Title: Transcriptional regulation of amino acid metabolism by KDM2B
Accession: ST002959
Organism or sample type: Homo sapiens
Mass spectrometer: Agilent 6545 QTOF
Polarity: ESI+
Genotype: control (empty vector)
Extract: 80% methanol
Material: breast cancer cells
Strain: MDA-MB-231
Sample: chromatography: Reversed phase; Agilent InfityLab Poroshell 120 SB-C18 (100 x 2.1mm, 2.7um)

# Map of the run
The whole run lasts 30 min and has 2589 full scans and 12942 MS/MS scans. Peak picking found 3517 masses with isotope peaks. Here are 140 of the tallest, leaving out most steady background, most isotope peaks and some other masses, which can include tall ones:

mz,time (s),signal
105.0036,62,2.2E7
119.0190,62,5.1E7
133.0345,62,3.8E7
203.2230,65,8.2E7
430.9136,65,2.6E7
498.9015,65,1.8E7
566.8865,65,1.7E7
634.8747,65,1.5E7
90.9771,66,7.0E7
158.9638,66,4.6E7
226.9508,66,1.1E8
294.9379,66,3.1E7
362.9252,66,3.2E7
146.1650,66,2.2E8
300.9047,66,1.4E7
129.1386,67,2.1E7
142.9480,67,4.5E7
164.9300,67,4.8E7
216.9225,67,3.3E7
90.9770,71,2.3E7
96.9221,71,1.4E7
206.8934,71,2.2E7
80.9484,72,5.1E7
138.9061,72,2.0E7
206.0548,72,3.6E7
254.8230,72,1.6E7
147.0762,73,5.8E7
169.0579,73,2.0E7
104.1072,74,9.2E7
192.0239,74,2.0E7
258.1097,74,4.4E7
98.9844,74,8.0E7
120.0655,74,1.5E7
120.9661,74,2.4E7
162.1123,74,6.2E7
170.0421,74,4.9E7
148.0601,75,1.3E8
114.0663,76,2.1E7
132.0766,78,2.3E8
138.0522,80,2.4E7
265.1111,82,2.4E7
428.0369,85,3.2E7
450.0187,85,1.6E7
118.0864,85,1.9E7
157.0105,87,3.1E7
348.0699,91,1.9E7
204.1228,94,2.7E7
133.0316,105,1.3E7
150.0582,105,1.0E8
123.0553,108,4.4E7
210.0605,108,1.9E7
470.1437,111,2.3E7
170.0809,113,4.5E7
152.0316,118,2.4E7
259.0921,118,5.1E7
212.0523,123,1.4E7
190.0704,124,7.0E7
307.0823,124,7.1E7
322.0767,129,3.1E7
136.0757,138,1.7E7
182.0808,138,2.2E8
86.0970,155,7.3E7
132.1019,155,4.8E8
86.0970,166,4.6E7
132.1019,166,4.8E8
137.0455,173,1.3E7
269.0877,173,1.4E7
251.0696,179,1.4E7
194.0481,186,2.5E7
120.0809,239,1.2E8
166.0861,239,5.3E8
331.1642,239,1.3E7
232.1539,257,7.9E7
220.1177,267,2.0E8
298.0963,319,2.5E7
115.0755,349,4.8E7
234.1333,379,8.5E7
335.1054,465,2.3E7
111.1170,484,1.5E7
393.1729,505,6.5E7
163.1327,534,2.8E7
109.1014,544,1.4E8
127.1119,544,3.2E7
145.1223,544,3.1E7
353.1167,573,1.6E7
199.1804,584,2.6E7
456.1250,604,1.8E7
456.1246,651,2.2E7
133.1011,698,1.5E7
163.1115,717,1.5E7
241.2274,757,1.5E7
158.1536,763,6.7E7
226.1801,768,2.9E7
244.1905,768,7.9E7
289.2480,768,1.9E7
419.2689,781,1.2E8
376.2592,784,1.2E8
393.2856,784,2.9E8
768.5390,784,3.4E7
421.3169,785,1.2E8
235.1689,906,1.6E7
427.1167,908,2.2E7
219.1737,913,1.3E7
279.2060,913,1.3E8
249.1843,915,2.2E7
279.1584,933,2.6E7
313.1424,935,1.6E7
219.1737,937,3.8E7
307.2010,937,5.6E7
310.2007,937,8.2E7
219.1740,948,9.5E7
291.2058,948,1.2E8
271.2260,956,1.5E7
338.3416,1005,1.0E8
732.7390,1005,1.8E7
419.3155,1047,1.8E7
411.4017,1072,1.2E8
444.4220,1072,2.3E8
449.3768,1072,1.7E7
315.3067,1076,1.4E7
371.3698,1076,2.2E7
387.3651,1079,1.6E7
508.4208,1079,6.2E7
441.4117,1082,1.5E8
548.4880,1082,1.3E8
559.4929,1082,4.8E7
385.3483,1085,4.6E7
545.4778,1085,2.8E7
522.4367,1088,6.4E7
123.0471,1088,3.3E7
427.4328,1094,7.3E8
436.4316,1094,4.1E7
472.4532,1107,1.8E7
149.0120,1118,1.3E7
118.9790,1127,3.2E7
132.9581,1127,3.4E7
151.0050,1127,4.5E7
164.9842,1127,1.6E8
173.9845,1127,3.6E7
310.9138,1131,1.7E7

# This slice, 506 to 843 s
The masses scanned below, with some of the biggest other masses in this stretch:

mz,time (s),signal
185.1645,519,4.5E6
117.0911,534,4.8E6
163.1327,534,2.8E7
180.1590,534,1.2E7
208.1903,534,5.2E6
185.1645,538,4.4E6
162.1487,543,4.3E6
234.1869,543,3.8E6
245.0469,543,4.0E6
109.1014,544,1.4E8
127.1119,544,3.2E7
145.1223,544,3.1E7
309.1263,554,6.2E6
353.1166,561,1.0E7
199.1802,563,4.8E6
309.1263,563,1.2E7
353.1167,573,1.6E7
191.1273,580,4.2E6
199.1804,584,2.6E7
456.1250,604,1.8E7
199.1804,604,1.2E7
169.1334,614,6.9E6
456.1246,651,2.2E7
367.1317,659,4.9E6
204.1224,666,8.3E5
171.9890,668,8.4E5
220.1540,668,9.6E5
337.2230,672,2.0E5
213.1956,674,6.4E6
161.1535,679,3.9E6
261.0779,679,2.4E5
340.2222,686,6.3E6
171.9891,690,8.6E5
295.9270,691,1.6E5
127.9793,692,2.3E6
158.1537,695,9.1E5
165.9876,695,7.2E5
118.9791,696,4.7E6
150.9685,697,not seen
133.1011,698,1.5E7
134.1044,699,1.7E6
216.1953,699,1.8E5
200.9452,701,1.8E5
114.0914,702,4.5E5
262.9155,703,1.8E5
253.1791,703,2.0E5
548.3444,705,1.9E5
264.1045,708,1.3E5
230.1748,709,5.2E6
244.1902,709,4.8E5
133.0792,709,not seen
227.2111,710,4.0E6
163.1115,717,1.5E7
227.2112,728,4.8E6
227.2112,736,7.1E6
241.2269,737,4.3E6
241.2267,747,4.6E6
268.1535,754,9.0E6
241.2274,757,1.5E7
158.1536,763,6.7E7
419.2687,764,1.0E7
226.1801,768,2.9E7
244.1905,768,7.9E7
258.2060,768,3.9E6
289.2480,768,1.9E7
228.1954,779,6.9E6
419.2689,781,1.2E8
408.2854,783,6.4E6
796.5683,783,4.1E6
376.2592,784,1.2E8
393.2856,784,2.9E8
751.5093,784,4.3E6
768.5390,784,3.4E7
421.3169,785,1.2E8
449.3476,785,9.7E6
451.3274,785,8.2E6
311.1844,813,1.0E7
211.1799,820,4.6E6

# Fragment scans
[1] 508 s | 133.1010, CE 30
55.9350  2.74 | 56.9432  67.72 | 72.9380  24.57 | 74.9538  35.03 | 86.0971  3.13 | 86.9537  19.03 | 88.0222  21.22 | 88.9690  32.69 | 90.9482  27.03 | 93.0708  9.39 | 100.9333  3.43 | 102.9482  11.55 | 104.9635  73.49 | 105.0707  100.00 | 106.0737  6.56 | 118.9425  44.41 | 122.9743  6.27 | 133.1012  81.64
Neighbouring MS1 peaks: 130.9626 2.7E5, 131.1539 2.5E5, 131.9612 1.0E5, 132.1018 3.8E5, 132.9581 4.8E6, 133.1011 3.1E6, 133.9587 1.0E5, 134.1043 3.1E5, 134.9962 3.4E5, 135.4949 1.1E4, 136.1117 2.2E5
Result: Reads as inorganic or metal-containing ion. (p = 0.80) The spectrum may be mixed.

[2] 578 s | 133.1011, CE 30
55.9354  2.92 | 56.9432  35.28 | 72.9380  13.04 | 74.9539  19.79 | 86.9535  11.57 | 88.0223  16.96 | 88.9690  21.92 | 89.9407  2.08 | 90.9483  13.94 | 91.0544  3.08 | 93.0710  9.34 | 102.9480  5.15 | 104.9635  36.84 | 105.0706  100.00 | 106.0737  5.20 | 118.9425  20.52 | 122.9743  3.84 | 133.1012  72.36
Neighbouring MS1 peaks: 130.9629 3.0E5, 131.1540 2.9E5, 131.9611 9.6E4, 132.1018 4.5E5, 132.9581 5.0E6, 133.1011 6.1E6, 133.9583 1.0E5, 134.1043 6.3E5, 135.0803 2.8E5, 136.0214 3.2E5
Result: The ion is C10H13+. Some main peaks are unassigned, so the spectrum may be mixed.

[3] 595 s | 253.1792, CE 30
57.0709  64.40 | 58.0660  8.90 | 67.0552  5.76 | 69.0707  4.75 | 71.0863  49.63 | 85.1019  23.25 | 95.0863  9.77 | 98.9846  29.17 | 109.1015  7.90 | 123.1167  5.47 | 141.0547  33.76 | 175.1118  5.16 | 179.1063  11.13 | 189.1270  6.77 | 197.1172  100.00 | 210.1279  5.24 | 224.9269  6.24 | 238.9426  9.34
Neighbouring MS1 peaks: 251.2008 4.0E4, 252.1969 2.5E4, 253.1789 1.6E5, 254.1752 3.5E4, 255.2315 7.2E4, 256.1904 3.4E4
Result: Ion C15H25O3+, likely [M+H]+ of C15H24O3; structure open. (p = 0.77).
Fragment ions:
- 57.0709 C4H9+
- 67.0552 C5H7+
- 69.0707 C5H9+
- 71.0863 C5H11+
- 85.1019 C6H13+
- 95.0863 C7H11+
- 109.1015 C8H13+
- 123.1167 C9H15+
- 141.0547 C7H9O3+
- 175.1118 C12H15O+
- 197.1172 C11H17O3+ (C4H8 lost)

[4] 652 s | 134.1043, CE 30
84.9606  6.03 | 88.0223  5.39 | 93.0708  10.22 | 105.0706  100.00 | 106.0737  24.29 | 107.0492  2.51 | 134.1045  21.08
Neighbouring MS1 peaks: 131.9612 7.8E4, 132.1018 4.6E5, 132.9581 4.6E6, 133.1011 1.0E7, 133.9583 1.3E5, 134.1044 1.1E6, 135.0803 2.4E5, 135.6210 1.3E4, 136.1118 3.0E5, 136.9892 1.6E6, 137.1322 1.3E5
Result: The ion is C10H13+. The selected precursor is its M+1 isotope peak. (p = 0.97)

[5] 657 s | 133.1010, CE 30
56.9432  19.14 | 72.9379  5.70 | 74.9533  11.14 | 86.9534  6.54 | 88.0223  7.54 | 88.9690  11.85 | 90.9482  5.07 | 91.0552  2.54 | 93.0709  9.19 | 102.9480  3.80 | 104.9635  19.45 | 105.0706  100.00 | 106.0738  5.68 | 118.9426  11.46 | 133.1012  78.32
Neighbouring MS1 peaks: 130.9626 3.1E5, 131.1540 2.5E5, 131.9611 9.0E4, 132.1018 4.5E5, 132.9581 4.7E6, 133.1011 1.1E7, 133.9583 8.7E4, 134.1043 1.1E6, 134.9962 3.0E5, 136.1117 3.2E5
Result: The ion is C10H13+. (p = 0.99).
Fragment ions:
- 93.0709 C7H9+ (C3H4 lost)
- 105.0706 C8H9+ (C2H4 lost)
- 133.1012 C10H13+ (precursor)

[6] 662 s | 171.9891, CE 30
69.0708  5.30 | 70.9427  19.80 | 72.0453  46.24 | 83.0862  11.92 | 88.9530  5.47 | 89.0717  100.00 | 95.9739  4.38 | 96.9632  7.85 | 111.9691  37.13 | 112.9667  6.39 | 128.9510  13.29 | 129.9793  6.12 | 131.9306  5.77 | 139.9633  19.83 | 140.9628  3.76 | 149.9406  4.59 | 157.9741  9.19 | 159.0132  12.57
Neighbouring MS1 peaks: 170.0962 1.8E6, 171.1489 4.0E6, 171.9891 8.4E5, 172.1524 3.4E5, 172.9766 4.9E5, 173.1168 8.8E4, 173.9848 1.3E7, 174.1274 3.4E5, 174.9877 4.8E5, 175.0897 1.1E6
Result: Losses from the precursor: CH4O to 139.9633, C2H4O2 to 111.9691.

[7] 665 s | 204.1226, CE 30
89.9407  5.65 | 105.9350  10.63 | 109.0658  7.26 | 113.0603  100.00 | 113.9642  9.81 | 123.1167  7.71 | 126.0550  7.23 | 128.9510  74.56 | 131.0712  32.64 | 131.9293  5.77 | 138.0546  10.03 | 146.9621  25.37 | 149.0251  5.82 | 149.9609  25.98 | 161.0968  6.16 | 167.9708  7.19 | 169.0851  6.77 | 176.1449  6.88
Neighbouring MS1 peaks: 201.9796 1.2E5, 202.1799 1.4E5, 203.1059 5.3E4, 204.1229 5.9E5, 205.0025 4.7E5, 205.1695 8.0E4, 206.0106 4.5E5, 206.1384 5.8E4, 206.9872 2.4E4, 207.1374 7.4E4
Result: Ion C9H18NO4+, likely [M+NH4]+ of C9H14O4; structure open. (p = 0.94).
Fragment ions:
- 109.0658 C7H9O+
- 113.0603 C6H9O2+ (C3H9NO2 lost)
- 131.0712 C6H11O3+ (C3H7NO lost)

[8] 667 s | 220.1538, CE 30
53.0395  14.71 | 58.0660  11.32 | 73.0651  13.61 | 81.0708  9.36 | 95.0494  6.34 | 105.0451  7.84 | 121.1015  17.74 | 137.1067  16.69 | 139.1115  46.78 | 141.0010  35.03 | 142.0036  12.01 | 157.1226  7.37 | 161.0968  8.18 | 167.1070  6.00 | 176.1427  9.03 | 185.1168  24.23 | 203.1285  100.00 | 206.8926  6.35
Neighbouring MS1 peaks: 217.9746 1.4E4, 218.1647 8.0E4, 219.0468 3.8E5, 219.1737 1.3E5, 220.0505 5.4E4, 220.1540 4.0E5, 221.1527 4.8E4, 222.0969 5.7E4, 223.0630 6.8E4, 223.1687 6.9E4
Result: Ion C10H22NO4+, likely [M+NH4]+ of C10H18O4; structure open. (p = 0.98).
Chance of each structure for C10H18O4 [M+NH4]+:
- 6% Sebacic acid, O=C(O)CCCCCCCCC(=O)O
- 94% not listed
Fragment ions:
- 53.0395 C4H5+
- 73.0651 C4H9O+
- 81.0708 C6H9+
- 95.0494 C6H7O+
- 121.1015 C9H13+
- 139.1115 C9H15O+
- 157.1226 C9H17O2+ (CH5NO2 lost)
- 167.1070 C10H15O2+ (2 H2O + NH3 lost)
- 203.1285 C10H19O4+ (NH3 lost)

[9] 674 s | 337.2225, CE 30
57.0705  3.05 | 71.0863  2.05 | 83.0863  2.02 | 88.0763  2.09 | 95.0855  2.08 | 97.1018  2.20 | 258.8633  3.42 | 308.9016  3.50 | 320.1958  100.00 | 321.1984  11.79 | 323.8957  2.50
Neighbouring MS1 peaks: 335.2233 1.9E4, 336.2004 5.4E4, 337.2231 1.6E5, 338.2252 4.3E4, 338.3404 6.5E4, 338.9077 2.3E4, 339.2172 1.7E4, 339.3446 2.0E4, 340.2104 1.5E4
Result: Tentative composition C17H29N4O3+. This ion alone may not settle the call.

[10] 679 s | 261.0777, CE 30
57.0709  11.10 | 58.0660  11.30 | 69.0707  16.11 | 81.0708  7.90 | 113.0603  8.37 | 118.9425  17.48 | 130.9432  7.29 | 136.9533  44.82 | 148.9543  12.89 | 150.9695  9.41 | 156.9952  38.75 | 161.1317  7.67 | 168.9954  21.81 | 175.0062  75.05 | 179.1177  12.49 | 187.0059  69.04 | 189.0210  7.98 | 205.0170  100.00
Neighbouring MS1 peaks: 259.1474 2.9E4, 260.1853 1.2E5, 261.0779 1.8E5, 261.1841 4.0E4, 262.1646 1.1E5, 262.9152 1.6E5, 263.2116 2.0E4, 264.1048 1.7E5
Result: Tentative formulas, best first: C14H14ClN2O+, score 0.09. Losses from the precursor: C4H8 to 205.0170. Small ions: 113.0603 C6H9O2+.

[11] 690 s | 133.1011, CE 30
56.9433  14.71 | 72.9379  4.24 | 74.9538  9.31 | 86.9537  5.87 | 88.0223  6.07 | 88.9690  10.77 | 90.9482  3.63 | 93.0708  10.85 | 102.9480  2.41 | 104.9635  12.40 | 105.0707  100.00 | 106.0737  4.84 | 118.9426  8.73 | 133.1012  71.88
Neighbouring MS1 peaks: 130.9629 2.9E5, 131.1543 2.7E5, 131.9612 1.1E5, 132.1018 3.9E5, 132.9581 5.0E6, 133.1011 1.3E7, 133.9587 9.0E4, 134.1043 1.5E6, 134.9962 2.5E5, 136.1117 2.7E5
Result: The ion is C10H13+. (p = 0.99).
Fragment ions:
- 93.0708 C7H9+ (C3H4 lost)
- 105.0707 C8H9+ (C2H4 lost)
- 133.1012 C10H13+ (precursor)

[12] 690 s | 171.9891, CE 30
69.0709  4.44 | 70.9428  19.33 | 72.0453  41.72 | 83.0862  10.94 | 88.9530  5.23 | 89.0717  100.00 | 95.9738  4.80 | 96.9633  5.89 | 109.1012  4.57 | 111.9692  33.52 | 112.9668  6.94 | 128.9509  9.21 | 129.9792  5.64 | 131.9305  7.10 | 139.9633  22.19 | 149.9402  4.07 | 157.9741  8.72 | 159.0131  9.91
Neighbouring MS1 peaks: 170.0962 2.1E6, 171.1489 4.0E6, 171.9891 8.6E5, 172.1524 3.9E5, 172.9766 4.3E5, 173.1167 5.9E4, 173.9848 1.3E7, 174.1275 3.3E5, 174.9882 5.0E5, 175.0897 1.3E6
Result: Losses from the precursor: CH4O to 139.9633, C2H4O2 to 111.9692.

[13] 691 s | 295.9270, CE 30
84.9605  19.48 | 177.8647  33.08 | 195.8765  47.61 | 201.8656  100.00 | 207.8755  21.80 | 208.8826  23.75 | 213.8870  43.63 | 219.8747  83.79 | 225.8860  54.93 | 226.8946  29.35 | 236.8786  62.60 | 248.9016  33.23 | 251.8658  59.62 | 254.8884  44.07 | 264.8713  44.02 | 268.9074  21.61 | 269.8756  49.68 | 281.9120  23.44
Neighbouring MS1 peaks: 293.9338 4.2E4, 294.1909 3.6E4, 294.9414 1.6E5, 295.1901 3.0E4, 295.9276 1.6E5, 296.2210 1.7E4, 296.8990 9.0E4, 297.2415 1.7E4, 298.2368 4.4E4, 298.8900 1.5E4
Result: Reads as inorganic or metal-containing ion. (p = 0.80)

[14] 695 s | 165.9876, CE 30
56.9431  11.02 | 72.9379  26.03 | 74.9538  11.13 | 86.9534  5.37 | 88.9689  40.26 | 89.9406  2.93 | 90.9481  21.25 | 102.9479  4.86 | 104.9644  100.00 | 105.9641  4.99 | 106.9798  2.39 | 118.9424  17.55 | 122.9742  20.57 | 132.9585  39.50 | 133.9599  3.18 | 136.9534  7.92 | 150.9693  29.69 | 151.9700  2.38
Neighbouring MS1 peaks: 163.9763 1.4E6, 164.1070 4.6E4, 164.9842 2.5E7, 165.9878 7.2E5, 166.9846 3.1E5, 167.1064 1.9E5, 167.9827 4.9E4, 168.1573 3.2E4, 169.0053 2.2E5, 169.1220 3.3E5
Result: Reads as inorganic or metal-containing ion. (p = 0.80)

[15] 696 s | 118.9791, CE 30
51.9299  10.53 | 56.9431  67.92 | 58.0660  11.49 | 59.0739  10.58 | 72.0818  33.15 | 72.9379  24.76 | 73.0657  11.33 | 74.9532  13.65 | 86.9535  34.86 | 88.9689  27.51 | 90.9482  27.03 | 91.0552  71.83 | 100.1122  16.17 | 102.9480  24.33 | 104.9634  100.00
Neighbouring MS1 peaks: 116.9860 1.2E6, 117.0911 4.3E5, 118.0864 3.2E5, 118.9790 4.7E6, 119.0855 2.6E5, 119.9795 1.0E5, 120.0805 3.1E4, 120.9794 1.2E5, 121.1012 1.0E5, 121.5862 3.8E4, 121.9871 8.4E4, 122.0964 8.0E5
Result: Reads as inorganic or metal-containing ion. A better scan would help confirm this. (p = 0.78)

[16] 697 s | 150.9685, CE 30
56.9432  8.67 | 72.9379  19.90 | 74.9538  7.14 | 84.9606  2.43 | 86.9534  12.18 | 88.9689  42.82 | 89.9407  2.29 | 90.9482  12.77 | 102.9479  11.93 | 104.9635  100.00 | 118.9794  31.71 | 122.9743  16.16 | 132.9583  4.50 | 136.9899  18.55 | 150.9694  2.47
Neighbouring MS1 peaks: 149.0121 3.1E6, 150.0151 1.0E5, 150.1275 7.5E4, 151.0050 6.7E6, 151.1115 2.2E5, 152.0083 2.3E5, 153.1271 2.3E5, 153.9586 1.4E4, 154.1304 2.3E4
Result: Reads as inorganic or metal-containing ion. (p = 0.80)

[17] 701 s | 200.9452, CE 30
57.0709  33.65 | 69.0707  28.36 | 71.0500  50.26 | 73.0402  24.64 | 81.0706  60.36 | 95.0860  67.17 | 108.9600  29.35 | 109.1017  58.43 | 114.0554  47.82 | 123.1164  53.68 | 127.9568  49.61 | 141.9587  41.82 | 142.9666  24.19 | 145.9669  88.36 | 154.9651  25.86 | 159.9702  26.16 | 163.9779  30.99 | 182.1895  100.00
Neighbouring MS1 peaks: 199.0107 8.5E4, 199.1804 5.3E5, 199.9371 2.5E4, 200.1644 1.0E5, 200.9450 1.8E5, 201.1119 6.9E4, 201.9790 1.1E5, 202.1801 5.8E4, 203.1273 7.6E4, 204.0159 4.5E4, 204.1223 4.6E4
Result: Unassigned.

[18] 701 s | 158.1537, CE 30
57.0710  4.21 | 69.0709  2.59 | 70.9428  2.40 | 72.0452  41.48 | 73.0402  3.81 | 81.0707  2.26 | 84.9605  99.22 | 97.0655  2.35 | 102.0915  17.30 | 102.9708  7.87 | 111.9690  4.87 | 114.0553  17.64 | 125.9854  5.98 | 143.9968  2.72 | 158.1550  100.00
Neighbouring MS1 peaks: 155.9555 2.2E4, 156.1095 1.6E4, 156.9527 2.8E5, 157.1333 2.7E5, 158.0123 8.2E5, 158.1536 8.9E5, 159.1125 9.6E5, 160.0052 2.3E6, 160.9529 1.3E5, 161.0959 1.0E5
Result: Ion C9H20NO+, likely [M+H]+ of C9H19NO; structure open.

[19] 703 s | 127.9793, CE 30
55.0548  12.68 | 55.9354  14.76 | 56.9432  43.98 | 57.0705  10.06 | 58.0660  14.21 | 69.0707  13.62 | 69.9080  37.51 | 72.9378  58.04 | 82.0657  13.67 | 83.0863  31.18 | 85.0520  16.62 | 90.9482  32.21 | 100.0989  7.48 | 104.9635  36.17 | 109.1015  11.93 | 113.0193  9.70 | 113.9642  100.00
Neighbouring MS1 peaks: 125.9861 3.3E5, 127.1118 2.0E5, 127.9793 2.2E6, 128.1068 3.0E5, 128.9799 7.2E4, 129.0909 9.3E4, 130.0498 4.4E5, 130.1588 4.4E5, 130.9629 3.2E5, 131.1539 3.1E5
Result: Reads as inorganic or metal-containing ion. (p = 0.80)

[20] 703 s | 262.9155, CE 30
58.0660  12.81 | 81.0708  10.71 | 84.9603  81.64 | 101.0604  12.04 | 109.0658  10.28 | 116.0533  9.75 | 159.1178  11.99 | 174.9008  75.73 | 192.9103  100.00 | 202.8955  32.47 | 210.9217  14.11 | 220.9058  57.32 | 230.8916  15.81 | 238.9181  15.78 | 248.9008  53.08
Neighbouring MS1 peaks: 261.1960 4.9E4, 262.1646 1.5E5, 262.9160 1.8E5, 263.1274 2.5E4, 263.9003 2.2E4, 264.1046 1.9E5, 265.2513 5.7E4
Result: Reads as inorganic or metal-containing ion. (p = 0.80)

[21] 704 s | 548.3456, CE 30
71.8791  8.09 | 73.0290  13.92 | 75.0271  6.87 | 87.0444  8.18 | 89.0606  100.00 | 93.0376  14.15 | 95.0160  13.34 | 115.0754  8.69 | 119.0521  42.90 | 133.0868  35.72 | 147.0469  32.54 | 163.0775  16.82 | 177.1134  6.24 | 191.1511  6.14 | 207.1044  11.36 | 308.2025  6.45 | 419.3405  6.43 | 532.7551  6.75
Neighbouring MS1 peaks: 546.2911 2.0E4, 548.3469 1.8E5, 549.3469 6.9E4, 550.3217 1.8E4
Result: Small ions: 133.0868 C6H13O3+, 115.0754 C6H11O2+, 89.0606 C4H9O2+, 87.0444 C4H7O2+, 73.0290 C3H5O2+. Commonly read as 133.0868 (polyethylene glycol unit), 89.0606 (polyethylene glycol unit), though other structures fit.

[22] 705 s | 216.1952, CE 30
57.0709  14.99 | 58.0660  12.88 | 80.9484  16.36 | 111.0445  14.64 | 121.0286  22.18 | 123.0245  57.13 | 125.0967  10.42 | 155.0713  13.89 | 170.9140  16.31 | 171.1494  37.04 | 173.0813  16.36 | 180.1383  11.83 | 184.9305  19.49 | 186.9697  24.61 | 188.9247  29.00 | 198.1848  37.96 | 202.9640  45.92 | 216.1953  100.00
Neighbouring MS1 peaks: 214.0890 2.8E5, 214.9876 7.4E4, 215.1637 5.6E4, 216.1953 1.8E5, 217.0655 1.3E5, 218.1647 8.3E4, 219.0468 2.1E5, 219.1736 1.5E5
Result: The ion is C12H26NO2+. Some main peaks are unassigned, so the spectrum may be mixed.

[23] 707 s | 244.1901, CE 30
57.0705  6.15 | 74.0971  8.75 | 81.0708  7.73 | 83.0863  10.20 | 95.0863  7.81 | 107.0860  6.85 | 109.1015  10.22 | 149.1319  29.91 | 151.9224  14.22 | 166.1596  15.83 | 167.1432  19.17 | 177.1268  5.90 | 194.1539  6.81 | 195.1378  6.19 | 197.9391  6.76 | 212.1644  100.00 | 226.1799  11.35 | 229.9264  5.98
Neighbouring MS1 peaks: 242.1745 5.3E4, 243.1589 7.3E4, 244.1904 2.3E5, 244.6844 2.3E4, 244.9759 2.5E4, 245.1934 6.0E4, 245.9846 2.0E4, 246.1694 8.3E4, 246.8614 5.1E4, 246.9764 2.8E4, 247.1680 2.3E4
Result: Ion C13H26NO3+, likely [M+H]+ of C13H25NO3; structure open. (p = 0.96). Class: Fatty Acyls.
Fragment ions:
- 57.0705 C4H9+
- 74.0971 C4H12N+
- 81.0708 C6H9+
- 83.0863 C6H11+
- 95.0863 C7H11+
- 107.0860 C8H11+
- 109.1015 C8H13+
- 166.1596 C11H20N+ (C2H6O3 lost)
- 167.1432 C11H19O+ (C2H7NO2 lost)
- 194.1539 C12H20NO+
- 195.1378 C12H19O2+
- 212.1644 C12H22NO2+ (CH4O lost)

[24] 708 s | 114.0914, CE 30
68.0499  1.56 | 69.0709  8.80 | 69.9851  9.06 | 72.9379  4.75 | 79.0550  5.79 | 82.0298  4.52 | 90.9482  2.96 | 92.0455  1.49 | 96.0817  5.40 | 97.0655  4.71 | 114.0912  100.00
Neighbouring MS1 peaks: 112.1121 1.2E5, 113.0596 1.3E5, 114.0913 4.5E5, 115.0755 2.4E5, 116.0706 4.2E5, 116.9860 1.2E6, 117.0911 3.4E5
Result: Ion C6H12NO+, likely [M+H]+ of C6H11NO; structure open. (p = 0.74).
Fragment ions:
- 68.0499 C4H6N+ (C2H6O lost)
- 69.0709 C5H9+ (CH3NO lost)
- 79.0550 C6H7+ (H2O + NH3 lost)
- 96.0817 C6H10N+ (H2O lost)
- 97.0655 C6H9O+ (NH3 lost)
- 114.0912 C6H12NO+ (precursor)

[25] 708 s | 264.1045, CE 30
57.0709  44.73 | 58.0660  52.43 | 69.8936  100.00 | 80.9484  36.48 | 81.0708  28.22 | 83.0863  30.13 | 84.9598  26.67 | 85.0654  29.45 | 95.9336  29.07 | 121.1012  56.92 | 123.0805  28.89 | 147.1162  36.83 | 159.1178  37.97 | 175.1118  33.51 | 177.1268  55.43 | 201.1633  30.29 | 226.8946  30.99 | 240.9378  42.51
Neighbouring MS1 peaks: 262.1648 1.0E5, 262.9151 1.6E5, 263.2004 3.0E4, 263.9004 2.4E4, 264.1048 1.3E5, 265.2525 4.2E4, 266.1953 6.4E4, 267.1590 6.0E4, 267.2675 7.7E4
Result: Small ions: 159.1178 C12H15+, 123.0805 C8H11O+, 121.1012 C9H13+, 85.0654 C5H9O+, 83.0863 C6H11+.

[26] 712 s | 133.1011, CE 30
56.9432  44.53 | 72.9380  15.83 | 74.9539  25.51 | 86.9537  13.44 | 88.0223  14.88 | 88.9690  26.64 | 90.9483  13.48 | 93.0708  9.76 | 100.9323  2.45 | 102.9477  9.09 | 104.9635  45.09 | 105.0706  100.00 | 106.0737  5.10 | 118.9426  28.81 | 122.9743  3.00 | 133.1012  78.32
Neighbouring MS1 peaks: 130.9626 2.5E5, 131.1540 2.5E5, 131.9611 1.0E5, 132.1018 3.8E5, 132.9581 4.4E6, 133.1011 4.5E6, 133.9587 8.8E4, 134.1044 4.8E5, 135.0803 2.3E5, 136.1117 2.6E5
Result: Reads as inorganic or metal-containing ion. (p = 0.80)

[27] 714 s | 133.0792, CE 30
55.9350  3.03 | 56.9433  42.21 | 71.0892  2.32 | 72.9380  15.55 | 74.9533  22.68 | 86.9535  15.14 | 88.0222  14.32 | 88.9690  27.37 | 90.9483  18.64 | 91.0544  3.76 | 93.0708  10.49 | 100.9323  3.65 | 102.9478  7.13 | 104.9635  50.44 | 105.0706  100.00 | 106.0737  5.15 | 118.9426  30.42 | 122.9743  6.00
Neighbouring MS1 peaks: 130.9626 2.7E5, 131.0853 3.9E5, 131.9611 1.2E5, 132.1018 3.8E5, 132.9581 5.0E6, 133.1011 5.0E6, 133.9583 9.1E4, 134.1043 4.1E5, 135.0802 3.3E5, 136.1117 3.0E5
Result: Tentative composition C5H13N2S+. Some main peaks are unassigned, so the spectrum may be mixed.

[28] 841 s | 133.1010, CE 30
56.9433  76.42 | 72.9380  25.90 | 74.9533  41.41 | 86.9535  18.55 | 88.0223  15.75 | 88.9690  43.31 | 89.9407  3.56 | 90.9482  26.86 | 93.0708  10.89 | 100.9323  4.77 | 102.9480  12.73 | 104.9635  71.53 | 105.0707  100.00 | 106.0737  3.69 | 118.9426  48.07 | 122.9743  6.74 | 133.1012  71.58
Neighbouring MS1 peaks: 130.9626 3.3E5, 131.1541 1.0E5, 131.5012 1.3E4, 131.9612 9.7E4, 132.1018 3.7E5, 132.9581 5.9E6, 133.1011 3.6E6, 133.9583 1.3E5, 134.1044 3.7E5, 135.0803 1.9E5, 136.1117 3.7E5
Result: Reads as inorganic or metal-containing ion. (p = 0.80) The spectrum may be mixed.

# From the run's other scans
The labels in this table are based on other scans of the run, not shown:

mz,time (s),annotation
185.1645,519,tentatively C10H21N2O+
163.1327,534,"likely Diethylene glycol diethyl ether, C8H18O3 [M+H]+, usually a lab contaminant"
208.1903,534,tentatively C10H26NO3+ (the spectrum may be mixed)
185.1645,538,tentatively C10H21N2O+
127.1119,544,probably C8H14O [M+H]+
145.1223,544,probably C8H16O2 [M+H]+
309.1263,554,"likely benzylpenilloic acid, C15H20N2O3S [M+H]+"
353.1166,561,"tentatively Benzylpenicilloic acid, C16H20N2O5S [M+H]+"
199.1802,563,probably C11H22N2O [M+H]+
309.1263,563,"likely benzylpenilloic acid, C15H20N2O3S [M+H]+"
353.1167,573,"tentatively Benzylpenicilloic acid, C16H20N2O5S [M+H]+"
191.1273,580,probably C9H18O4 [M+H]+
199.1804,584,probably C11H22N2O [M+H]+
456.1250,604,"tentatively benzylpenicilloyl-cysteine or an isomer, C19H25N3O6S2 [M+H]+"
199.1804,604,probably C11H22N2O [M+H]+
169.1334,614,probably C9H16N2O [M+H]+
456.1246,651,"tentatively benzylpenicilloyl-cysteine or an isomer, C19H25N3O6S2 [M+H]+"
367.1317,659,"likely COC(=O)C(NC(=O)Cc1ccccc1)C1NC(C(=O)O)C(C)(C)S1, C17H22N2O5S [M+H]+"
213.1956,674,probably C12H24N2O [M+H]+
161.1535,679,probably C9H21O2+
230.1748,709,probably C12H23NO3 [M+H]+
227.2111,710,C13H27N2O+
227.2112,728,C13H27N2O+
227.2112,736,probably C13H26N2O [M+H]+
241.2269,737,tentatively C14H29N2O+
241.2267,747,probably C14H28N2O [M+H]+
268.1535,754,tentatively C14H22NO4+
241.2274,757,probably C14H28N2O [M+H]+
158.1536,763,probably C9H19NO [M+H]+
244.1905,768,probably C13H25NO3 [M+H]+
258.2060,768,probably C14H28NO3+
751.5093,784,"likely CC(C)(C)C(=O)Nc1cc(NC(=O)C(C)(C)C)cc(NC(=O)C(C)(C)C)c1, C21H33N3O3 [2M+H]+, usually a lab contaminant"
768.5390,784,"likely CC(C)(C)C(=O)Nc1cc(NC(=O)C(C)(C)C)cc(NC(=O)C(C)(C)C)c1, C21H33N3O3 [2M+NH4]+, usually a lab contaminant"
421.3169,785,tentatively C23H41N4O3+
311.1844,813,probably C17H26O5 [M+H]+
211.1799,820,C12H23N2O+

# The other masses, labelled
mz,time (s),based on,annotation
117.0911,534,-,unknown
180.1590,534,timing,"probably [M+NH4]+ of the molecule that gives 163.1327 (likely Diethylene glycol diethyl ether), usually a lab contaminant"
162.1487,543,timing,probably [M+NH4]+ of the molecule that gives 145.1223 (C8H16O2)
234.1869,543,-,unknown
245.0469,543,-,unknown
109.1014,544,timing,probably [M+H-2H2O]+ of the molecule that gives 145.1223 (C8H16O2)
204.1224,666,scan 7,probably C9H14O4 [M+NH4]+
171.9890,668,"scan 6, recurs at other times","unknown (perhaps background, or a peak's tail)"
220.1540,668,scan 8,probably C10H18O4 [M+NH4]+
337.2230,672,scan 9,tentatively C17H29N4O3+
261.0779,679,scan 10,unknown
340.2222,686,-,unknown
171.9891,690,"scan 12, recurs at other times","unknown (perhaps background, or a peak's tail)"
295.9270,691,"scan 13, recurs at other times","probably an inorganic or metal-containing ion (perhaps background, or a peak's tail)"
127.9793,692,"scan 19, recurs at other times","probably an inorganic or metal-containing ion (perhaps background, or a peak's tail)"
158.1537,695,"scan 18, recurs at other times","probably C9H19NO [M+H]+ (perhaps background, or a peak's tail)"
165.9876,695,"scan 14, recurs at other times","probably an inorganic or metal-containing ion (perhaps background, or a peak's tail)"
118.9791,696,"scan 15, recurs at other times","probably an inorganic or metal-containing ion (perhaps background, or a peak's tail)"
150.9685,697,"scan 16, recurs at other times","probably an inorganic or metal-containing ion (not in the survey scan, so doubtful) (perhaps background, or a peak's tail)"
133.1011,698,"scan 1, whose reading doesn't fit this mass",unknown
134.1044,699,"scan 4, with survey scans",probably an isotope peak of 133.1011
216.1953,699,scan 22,probably C12H26NO2+ (the spectrum may be mixed)
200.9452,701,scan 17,unknown
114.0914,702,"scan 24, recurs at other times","probably C6H11NO [M+H]+ (perhaps background, or a peak's tail)"
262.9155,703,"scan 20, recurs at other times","probably an inorganic or metal-containing ion (perhaps background, or a peak's tail)"
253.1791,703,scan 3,probably C15H24O3 [M+H]+
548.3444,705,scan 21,unknown
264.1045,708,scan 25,unknown
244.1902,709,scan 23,probably C13H25NO3 [M+H]+
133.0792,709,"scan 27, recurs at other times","tentatively C5H13N2S+ (the spectrum may be mixed) (not in the survey scan, so doubtful) (perhaps background, or a peak's tail)"
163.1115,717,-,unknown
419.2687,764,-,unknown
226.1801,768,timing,probably [M+H-H2O]+ of the molecule that gives 244.1905 (C13H25NO3)
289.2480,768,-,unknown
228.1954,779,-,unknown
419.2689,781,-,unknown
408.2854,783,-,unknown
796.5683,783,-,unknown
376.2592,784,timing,"probably [M+H]+ of the molecule that gives 768.5390 (C21H33N3O3), usually a lab contaminant"
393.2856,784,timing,"probably [M+NH4]+ of the molecule that gives 768.5390 (C21H33N3O3), usually a lab contaminant"
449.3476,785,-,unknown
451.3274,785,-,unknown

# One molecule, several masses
- At 534 s, 2 masses probably come from one molecule, likely Diethylene glycol diethyl ether (C8H18O3), usually a lab contaminant: 163.1327 [M+H]+ and 180.1590 [M+NH4]+.
- At 544 s, 3 masses probably come from one molecule, C8H16O2: 145.1223 [M+H]+, 162.1487 [M+NH4]+ and 109.1014 [M+H-2H2O]+.
- At 768 s, 2 masses probably come from one molecule, C13H25NO3: 244.1905 [M+H]+ and 226.1801 [M+H-H2O]+.
- At 784 s, 3 masses probably come from one molecule, likely CC(C)(C)C(=O)Nc1cc(NC(=O)C(C)(C)C)cc(NC(=O)C(C)(C)C)c1 (C21H33N3O3), usually a lab contaminant: 768.5390 [2M+NH4]+, 376.2592 [M+H]+ and 393.2856 [M+NH4]+.